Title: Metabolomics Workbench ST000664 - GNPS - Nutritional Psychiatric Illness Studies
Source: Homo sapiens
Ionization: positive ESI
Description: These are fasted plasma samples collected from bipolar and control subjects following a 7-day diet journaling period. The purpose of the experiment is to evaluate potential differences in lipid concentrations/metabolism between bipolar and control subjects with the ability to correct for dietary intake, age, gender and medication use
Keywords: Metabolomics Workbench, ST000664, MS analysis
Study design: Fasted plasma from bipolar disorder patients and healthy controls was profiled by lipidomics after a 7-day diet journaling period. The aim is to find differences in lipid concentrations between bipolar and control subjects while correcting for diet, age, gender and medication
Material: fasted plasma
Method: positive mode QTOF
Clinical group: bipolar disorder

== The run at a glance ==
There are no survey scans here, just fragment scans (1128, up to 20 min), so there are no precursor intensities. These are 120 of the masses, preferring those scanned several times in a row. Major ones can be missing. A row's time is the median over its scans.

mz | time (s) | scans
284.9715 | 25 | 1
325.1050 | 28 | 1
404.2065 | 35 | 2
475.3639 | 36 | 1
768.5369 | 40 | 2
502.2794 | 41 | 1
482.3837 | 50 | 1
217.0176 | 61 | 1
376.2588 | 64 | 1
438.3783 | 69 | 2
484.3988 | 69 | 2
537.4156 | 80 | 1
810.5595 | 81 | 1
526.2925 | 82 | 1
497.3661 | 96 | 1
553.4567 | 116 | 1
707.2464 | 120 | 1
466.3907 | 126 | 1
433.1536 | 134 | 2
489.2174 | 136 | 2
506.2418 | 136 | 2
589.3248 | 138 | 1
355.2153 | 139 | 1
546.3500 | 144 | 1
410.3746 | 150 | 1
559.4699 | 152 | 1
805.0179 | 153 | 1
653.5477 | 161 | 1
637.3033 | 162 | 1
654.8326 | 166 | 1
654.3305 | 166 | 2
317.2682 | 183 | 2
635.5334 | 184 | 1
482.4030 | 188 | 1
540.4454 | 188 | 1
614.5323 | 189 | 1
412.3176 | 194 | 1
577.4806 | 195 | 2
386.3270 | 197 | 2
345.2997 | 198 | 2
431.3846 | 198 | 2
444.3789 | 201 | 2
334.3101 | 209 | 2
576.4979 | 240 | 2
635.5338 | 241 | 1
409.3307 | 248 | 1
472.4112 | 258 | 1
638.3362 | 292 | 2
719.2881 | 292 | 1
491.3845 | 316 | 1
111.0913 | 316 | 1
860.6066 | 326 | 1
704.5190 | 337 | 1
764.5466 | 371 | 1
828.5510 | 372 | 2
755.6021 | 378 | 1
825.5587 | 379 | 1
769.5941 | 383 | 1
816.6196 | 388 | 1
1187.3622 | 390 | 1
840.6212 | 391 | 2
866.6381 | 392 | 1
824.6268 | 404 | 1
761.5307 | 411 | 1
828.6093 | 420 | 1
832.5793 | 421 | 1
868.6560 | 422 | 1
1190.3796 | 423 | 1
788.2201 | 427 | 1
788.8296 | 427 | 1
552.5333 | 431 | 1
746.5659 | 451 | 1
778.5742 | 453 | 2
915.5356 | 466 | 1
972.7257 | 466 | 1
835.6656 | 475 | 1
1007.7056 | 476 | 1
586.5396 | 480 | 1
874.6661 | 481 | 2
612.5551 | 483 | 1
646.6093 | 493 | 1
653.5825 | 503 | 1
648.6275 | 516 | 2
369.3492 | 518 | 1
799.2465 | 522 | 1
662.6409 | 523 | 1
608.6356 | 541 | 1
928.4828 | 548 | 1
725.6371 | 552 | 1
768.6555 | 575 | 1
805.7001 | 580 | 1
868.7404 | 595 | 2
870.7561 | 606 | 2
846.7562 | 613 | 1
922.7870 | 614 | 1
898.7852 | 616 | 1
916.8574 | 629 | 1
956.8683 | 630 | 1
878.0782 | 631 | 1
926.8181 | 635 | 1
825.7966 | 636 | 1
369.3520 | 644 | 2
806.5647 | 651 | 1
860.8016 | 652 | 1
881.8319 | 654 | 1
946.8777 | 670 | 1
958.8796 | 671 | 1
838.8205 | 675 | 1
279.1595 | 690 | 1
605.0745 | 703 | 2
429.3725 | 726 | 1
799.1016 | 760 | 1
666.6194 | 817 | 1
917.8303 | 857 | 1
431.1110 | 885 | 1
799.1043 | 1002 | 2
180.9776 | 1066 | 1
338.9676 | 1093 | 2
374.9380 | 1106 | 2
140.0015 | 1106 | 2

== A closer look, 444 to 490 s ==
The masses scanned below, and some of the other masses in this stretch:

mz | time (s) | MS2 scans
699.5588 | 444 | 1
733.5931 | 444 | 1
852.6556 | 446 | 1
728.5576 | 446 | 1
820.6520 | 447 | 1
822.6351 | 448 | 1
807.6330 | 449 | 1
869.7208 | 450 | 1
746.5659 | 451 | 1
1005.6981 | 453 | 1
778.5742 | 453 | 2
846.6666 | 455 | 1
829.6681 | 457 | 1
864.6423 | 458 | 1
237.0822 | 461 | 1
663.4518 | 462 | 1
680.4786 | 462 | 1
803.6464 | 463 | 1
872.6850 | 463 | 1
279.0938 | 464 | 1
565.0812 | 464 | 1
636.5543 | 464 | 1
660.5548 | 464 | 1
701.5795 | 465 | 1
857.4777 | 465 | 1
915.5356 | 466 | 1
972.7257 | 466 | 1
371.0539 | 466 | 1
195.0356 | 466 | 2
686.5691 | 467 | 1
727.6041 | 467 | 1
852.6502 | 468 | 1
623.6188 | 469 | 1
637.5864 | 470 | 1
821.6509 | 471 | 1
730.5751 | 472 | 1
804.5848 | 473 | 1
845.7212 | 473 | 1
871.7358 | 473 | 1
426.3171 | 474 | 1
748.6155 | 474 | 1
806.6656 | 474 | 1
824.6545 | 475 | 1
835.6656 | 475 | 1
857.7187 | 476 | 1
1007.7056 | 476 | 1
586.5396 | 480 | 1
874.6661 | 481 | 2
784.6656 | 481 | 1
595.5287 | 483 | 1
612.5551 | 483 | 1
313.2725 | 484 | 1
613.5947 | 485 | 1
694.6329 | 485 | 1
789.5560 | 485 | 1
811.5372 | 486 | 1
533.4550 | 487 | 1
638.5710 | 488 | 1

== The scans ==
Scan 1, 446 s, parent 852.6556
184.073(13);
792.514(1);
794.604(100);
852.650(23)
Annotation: Ion C49H91NO8P+, likely [M+H]+ of C49H90NO8P; structure open. A better scan would help confirm this.
Peak assignments: 184.073: C5H15NO4P+; 794.604: C46H85NO7P+ (C3H6O lost); 852.650: C49H91NO8P+ precursor

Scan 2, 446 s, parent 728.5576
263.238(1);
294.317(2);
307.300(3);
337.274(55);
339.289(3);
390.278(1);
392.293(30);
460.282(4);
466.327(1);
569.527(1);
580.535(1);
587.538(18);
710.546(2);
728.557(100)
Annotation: Tentatively the lipid PE O-36:3 (C41H78NO7P, [M+H]+).
Peak assignments: 307.300: C21H39O+; 337.274: C21H37O3+; 339.289: C21H39O3+; 460.282: C23H43NO6P+; 587.538: C39H71O3+; 710.546: C41H77NO6P+ (H2O lost); 728.557: C41H79NO7P+ precursor

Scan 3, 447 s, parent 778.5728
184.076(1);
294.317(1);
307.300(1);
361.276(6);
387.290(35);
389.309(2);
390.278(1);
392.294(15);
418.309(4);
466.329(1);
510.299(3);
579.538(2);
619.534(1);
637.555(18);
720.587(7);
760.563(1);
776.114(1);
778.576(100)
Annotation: Tentatively the lipid PE O-40:6 (C45H80NO7P, [M+H]+).
Peak assignments: 361.276: C23H37O3+; 387.290: C25H39O3+; 510.299: C27H45NO6P+; 579.538: C37H71O4+; 637.555: C43H73O3+; 778.576: C45H81NO7P+ precursor

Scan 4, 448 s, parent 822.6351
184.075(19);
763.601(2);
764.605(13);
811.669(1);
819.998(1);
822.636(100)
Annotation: Lipid: PC O-40:5 (C48H88NO7P, [M+H]+).
Peak assignments: 763.601: C46H84O6P+ (C2H5NO lost); 822.636: C48H89NO7P+ precursor

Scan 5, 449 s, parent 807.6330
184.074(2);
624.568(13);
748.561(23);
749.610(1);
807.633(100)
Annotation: [M+Na]+ of SM 40:2;O2, C45H89N2O6P.
Peak assignments: 748.561: C42H80NNaO6P+ (C3H9N lost); 807.633: C45H89N2NaO6P+ precursor

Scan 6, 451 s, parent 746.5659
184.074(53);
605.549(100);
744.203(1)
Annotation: Tentative composition C41H81NO8P+. Class: Glycerophospholipids.
Peak assignments: 184.074: C5H15NO4P+; 605.549: C39H73O4+

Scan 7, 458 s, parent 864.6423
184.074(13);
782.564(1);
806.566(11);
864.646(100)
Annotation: Tentative composition C50H91NO8P+.
Peak assignments: 184.074: C5H15NO4P+; 806.566: C46H81NO8P+ (C4H10 lost); 864.646: C50H91NO8P+ precursor

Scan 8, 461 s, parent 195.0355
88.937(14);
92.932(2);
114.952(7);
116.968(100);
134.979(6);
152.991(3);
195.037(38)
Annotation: Likely inorganic or metal-containing ion.

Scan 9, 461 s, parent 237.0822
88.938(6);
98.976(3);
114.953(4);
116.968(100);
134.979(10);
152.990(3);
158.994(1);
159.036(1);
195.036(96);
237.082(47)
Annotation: Likely inorganic or metal-containing ion.

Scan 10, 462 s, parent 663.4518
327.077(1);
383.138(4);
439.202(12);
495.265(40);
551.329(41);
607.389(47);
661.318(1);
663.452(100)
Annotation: Neutral formula C42H63O4P ([M+H]+); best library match Tris(2,4-di-tert-butylphenyl)phosphate, SMILES CC(C)(C)c1ccc(OP(=O)(Oc2ccc(C(C)(C)C)cc2C(C)(C)C)Oc2ccc(C(C)(C)C)cc2C(C)(C)C)c(C(C)(C)C)c1.
Peak assignments: 383.138: C22H24O4P+; 439.202: C26H32O4P+; 495.265: C30H40O4P+; 551.329: C34H48O4P+; 607.389: C38H56O4P+ (C4H8 lost); 663.452: C42H64O4P+ precursor

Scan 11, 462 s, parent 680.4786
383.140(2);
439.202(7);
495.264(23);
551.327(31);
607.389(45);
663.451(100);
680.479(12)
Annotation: Comes out with scan 10, and the two masses fit one molecule, C42H63O4P, as [M+H]+ there and [M+NH4]+ here. [M+NH4]+ of C42H63O4P; probably Tris(2,4-di-tert-butylphenyl)phosphate, CC(C)(C)c1ccc(OP(=O)(Oc2ccc(C(C)(C)C)cc2C(C)(C)C)Oc2ccc(C(C)(C)C)cc2C(C)(C)C)c(C(C)(C)C)c1 or a near isomer.
Ranked candidates for C42H63O4P [M+NH4]+: Tris(2,4-di-tert-butylphenyl)phosphate, CC(C)(C)c1ccc(OP(=O)(Oc2ccc(C(C)(C)C)cc2C(C)(C)C)Oc2ccc(C(C)(C)C)cc2C(C)(C)C)c(C(C)(C)C)c1 (41%); tris(3,5-ditert-butylphenyl) phosphate, CC(C)(C)c1cc(OP(=O)(Oc2cc(C(C)(C)C)cc(C(C)(C)C)c2)Oc2cc(C(C)(C)C)cc(C(C)(C)C)c2)cc(C(C)(C)C)c1 (4%); none of these (55%)
Peak assignments: 439.202: C26H32O4P+; 495.264: C30H40O4P+; 551.327: C34H48O4P+; 607.389: C38H56O4P+ (C4H11N lost); 663.451: C42H64O4P+ (NH3 lost); 680.479: C42H67NO4P+ precursor

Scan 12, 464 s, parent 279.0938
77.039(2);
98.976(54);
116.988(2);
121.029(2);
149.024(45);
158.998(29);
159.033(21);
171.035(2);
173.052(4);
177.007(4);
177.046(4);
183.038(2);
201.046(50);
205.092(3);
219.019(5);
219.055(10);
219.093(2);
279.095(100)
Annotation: The ion is C18H16OP+.

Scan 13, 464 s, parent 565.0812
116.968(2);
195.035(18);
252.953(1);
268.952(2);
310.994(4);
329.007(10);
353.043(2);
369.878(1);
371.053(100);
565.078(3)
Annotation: Tentative formulas, best first: C27H22N2O8PS+, score 0.12. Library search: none.

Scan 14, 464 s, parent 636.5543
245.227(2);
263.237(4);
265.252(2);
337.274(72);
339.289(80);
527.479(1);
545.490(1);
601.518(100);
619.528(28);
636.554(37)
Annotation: Level 3: DG 18:1_18:2 | C39H70O5 | [M+NH4]+.
Peak assignments: 337.274: C21H37O3+; 339.289: C21H39O3+; 601.518: C39H69O4+ (H2O + NH3 lost); 619.528: C39H71O5+ (NH3 lost); 636.554: C39H74NO5+ precursor

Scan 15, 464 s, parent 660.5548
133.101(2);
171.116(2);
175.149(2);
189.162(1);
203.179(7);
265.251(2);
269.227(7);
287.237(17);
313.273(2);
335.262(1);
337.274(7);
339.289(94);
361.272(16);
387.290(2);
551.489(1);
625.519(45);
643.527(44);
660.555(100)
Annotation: DG 18:1_20:4, C41H70O5, [M+NH4]+; diacylglycerol by its class-specific fragments.
Peak assignments: 203.179: C15H23+; 269.227: C20H29+; 287.237: C20H31O+; 337.274: C21H37O3+; 339.289: C21H39O3+; 361.272: C23H37O3+; 625.519: C41H69O4+ (H2O + NH3 lost); 643.527: C41H71O5+ (NH3 lost); 660.555: C41H74NO5+ precursor

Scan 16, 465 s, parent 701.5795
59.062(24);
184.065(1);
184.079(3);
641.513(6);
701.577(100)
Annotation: Tentative composition C43H77N2O5+. Another ion of the same compound would help confirm this.

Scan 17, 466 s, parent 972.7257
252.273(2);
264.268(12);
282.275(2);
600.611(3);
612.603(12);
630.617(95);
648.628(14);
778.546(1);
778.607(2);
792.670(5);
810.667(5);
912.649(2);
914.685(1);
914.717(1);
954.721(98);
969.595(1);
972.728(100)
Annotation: Tentatively the lipid Hex2Cer 42:2;O2 (C54H101NO13, [M+H]+).
Peak assignments: 264.268: C18H34N+; 630.617: C42H80NO2+; 648.628: C42H82NO3+; 792.670: C48H90NO7+; 954.721: C54H100NO12+ (H2O lost); 972.728: C54H102NO13+ precursor

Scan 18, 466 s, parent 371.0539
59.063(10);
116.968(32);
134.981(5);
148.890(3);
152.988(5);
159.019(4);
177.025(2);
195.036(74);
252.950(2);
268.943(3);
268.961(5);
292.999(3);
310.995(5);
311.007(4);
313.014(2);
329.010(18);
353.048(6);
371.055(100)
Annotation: Likely metal adduct ion.

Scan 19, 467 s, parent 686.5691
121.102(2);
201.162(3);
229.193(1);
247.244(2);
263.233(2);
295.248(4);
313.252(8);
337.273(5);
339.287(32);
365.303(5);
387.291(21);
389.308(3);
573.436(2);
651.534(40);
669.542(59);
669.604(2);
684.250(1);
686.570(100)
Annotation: The fragments point to diacylglycerol: DG 18:1_22:5, C43H72O5, [M+NH4]+.
Peak assignments: 313.252: C22H33O+; 337.273: C21H37O3+; 365.303: C23H41O3+; 387.291: C25H39O3+; 389.308: C25H41O3+; 651.534: C43H71O4+ (H2O + NH3 lost); 669.542: C43H73O5+ (NH3 lost); 686.570: C43H76NO5+ precursor

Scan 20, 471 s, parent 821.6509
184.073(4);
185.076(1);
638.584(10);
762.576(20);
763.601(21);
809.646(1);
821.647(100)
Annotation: Probably SM 41:2;O2, C46H91N2O6P, as [M+Na]+.
Peak assignments: 762.576: C43H82NNaO6P+ (C3H9N lost); 763.601: C44H85NaO6P+ (C2H6N2 lost); 821.647: C46H91N2NaO6P+ precursor

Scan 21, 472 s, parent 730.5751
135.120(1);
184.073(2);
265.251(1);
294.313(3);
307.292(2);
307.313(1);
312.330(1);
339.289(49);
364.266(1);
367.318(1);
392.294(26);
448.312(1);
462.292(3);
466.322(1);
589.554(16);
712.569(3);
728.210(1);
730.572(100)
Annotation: Tentatively the lipid PE O-36:2 (C41H80NO7P, [M+H]+).
Peak assignments: 294.313: C20H40N+; 339.289: C21H39O3+; 589.554: C39H73O3+; 712.569: C41H79NO6P+ (H2O lost); 730.572: C41H81NO7P+ precursor

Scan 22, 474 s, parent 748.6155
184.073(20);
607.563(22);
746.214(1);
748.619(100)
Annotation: Tentatively the lipid PC O-34:0 (C42H86NO7P, [M+H]+). A better scan would help confirm this.
Peak assignments: 184.073: C5H15NO4P+; 748.619: C42H87NO7P+ precursor

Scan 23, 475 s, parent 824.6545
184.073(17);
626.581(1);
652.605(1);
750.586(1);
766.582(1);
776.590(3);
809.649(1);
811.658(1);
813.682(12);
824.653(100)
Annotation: ether phosphatidylcholine; PC O-40:4; C48H90NO7P; [M+H]+. Only the total of carbons and double bonds is known.
Peak assignments: 184.073: C5H15NO4P+; 652.605: C44H78NO2+; 750.586: C44H81NO6P+ (C4H10O lost); 776.590: C46H83NO6P+; 824.653: C48H91NO7P+ precursor

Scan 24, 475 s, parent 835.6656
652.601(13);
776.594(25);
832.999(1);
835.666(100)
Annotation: [M+Na]+ of SM 42:2;O2, C47H93N2O6P.
Peak assignments: 776.594: C44H84NNaO6P+ (C3H9N lost); 835.666: C47H93N2NaO6P+ precursor

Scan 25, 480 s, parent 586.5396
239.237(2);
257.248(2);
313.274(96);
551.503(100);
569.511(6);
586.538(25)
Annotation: [M+NH4]+ of DG 16:0_16:0, C35H68O5 (rule-based lipid annotation).
Peak assignments: 313.274: C19H37O3+; 551.503: C35H67O4+ (H2O + NH3 lost); 569.511: C35H69O5+ (NH3 lost); 586.538: C35H72NO5+ precursor

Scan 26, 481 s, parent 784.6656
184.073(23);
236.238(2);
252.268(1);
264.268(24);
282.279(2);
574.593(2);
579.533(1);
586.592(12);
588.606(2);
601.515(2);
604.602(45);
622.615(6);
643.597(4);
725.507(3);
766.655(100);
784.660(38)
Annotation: Ion C46H90NO8+, likely [M+H]+ of C46H89NO8; structure open.
Peak assignments: 264.268: C18H34N+; 586.592: C40H76NO+; 604.602: C40H78NO2+; 622.615: C40H80NO3+; 766.655: C46H88NO7+ (H2O lost); 784.660: C46H90NO8+ precursor

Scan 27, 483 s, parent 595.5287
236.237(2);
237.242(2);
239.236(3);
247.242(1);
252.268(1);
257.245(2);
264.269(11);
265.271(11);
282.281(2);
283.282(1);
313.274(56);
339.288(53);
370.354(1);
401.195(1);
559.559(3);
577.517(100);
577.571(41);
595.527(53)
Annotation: Ion C37H71O5+, likely [M+H]+ of C37H70O5; structure open. Class: Glycerolipids.
Peak assignments: 313.274: C19H37O3+; 339.288: C21H39O3+; 577.517: C37H69O4+ (H2O lost); 595.527: C37H71O5+ precursor

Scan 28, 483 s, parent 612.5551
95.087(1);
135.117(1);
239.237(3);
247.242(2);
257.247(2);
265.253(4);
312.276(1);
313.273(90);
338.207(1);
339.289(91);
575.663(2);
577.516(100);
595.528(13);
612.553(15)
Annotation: Comes out with scan 27, and the two masses fit one molecule, C37H70O5, as [M+H]+ there and [M+NH4]+ here. Lipid: DG 16:0_18:1 (C37H70O5, [M+NH4]+).
Peak assignments: 313.273: C19H37O3+; 339.289: C21H39O3+; 577.516: C37H69O4+ (H2O + NH3 lost); 595.528: C37H71O5+ (NH3 lost); 612.553: C37H74NO5+ precursor

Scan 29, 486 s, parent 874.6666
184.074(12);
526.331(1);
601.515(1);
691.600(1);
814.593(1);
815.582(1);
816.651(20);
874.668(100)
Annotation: Lipid: PC O-44:7 (C52H92NO7P, [M+H]+).
Peak assignments: 184.074: C5H15NO4P+; 874.668: C52H93NO7P+ precursor

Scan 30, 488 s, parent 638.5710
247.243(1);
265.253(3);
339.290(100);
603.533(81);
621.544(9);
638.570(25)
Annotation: DG 18:1_18:1, C39H72O5, [M+NH4]+; diacylglycerol by its class-specific fragments.
Peak assignments: 339.290: C21H39O3+; 603.533: C39H71O4+ (H2O + NH3 lost); 621.544: C39H73O5+ (NH3 lost); 638.570: C39H76NO5+ precursor

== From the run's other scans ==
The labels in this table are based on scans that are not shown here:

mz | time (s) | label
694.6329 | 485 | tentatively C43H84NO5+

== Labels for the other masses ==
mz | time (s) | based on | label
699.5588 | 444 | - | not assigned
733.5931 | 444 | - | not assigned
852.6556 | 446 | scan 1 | probably C49H90NO8P [M+H]+
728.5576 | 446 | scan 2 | tentatively PE O-36:3, C41H78NO7P [M+H]+
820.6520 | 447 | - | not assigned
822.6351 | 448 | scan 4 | PC O-40:5, C48H88NO7P [M+H]+
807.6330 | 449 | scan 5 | SM 40:2;O2, C45H89N2O6P [M+Na]+
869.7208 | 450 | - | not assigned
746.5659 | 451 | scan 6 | tentatively C41H81NO8P+
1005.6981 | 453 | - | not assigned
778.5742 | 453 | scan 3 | tentatively PE O-40:6, C45H80NO7P [M+H]+
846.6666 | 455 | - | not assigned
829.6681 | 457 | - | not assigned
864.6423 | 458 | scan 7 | tentatively C50H91NO8P+
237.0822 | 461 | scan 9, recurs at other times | probably an inorganic or metal-containing ion (perhaps background, or a peak's tail)
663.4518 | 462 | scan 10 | putatively Tris(2,4-di-tert-butylphenyl)phosphate, C42H63O4P [M+H]+, usually a lab contaminant
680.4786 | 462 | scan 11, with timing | probably [M+NH4]+ of the molecule that gives 663.4518 (putatively Tris(2,4-di-tert-butylphenyl)phosphate), usually a lab contaminant
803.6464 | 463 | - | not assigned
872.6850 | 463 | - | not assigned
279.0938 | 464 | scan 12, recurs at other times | probably C18H16OP+ (perhaps background, or a peak's tail)
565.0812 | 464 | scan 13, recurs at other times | not assigned (perhaps background, or a peak's tail)
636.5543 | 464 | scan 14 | DG 18:1_18:2, C39H70O5 [M+NH4]+
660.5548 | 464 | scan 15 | DG 18:1_20:4, C41H70O5 [M+NH4]+
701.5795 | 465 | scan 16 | tentatively C43H77N2O5+
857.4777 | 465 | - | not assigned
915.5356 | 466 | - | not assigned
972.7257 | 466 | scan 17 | tentatively Hex2Cer 42:2;O2, C54H101NO13 [M+H]+
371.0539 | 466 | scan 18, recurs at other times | probably a metal adduct ion (perhaps background, or a peak's tail)
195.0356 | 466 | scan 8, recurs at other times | probably an inorganic or metal-containing ion (perhaps background, or a peak's tail)
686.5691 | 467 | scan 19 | DG 18:1_22:5, C43H72O5 [M+NH4]+
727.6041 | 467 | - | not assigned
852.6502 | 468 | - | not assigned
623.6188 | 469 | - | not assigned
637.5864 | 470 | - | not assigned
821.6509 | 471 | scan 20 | likely SM 41:2;O2, C46H91N2O6P [M+Na]+
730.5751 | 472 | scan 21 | tentatively PE O-36:2, C41H80NO7P [M+H]+
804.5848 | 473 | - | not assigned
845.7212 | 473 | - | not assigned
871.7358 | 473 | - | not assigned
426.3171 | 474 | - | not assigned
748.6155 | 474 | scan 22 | tentatively PC O-34:0, C42H86NO7P [M+H]+
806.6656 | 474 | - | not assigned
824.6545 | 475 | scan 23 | PC O-40:4, C48H90NO7P [M+H]+
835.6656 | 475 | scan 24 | SM 42:2;O2, C47H93N2O6P [M+Na]+
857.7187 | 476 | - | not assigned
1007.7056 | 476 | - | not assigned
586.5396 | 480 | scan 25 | DG 16:0_16:0, C35H68O5 [M+NH4]+
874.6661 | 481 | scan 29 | PC O-44:7, C52H92NO7P [M+H]+
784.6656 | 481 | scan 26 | probably C46H89NO8 [M+H]+
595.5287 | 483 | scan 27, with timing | probably [M+H]+ of the molecule that gives 612.5551 (DG 16:0_18:1)
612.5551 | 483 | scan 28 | DG 16:0_18:1, C37H70O5 [M+NH4]+
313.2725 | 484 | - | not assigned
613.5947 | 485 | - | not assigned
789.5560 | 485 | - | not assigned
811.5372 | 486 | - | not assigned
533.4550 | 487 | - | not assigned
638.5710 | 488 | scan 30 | DG 18:1_18:1, C39H72O5 [M+NH4]+

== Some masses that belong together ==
- At 462 s, 2 masses probably come from one molecule, putatively Tris(2,4-di-tert-butylphenyl)phosphate (C42H63O4P), usually a lab contaminant: 663.4518 [M+H]+ and 680.4786 [M+NH4]+.
- At 483 s, 2 masses probably come from one molecule, DG 16:0_18:1 (C37H70O5): 612.5551 [M+NH4]+ and 595.5287 [M+H]+.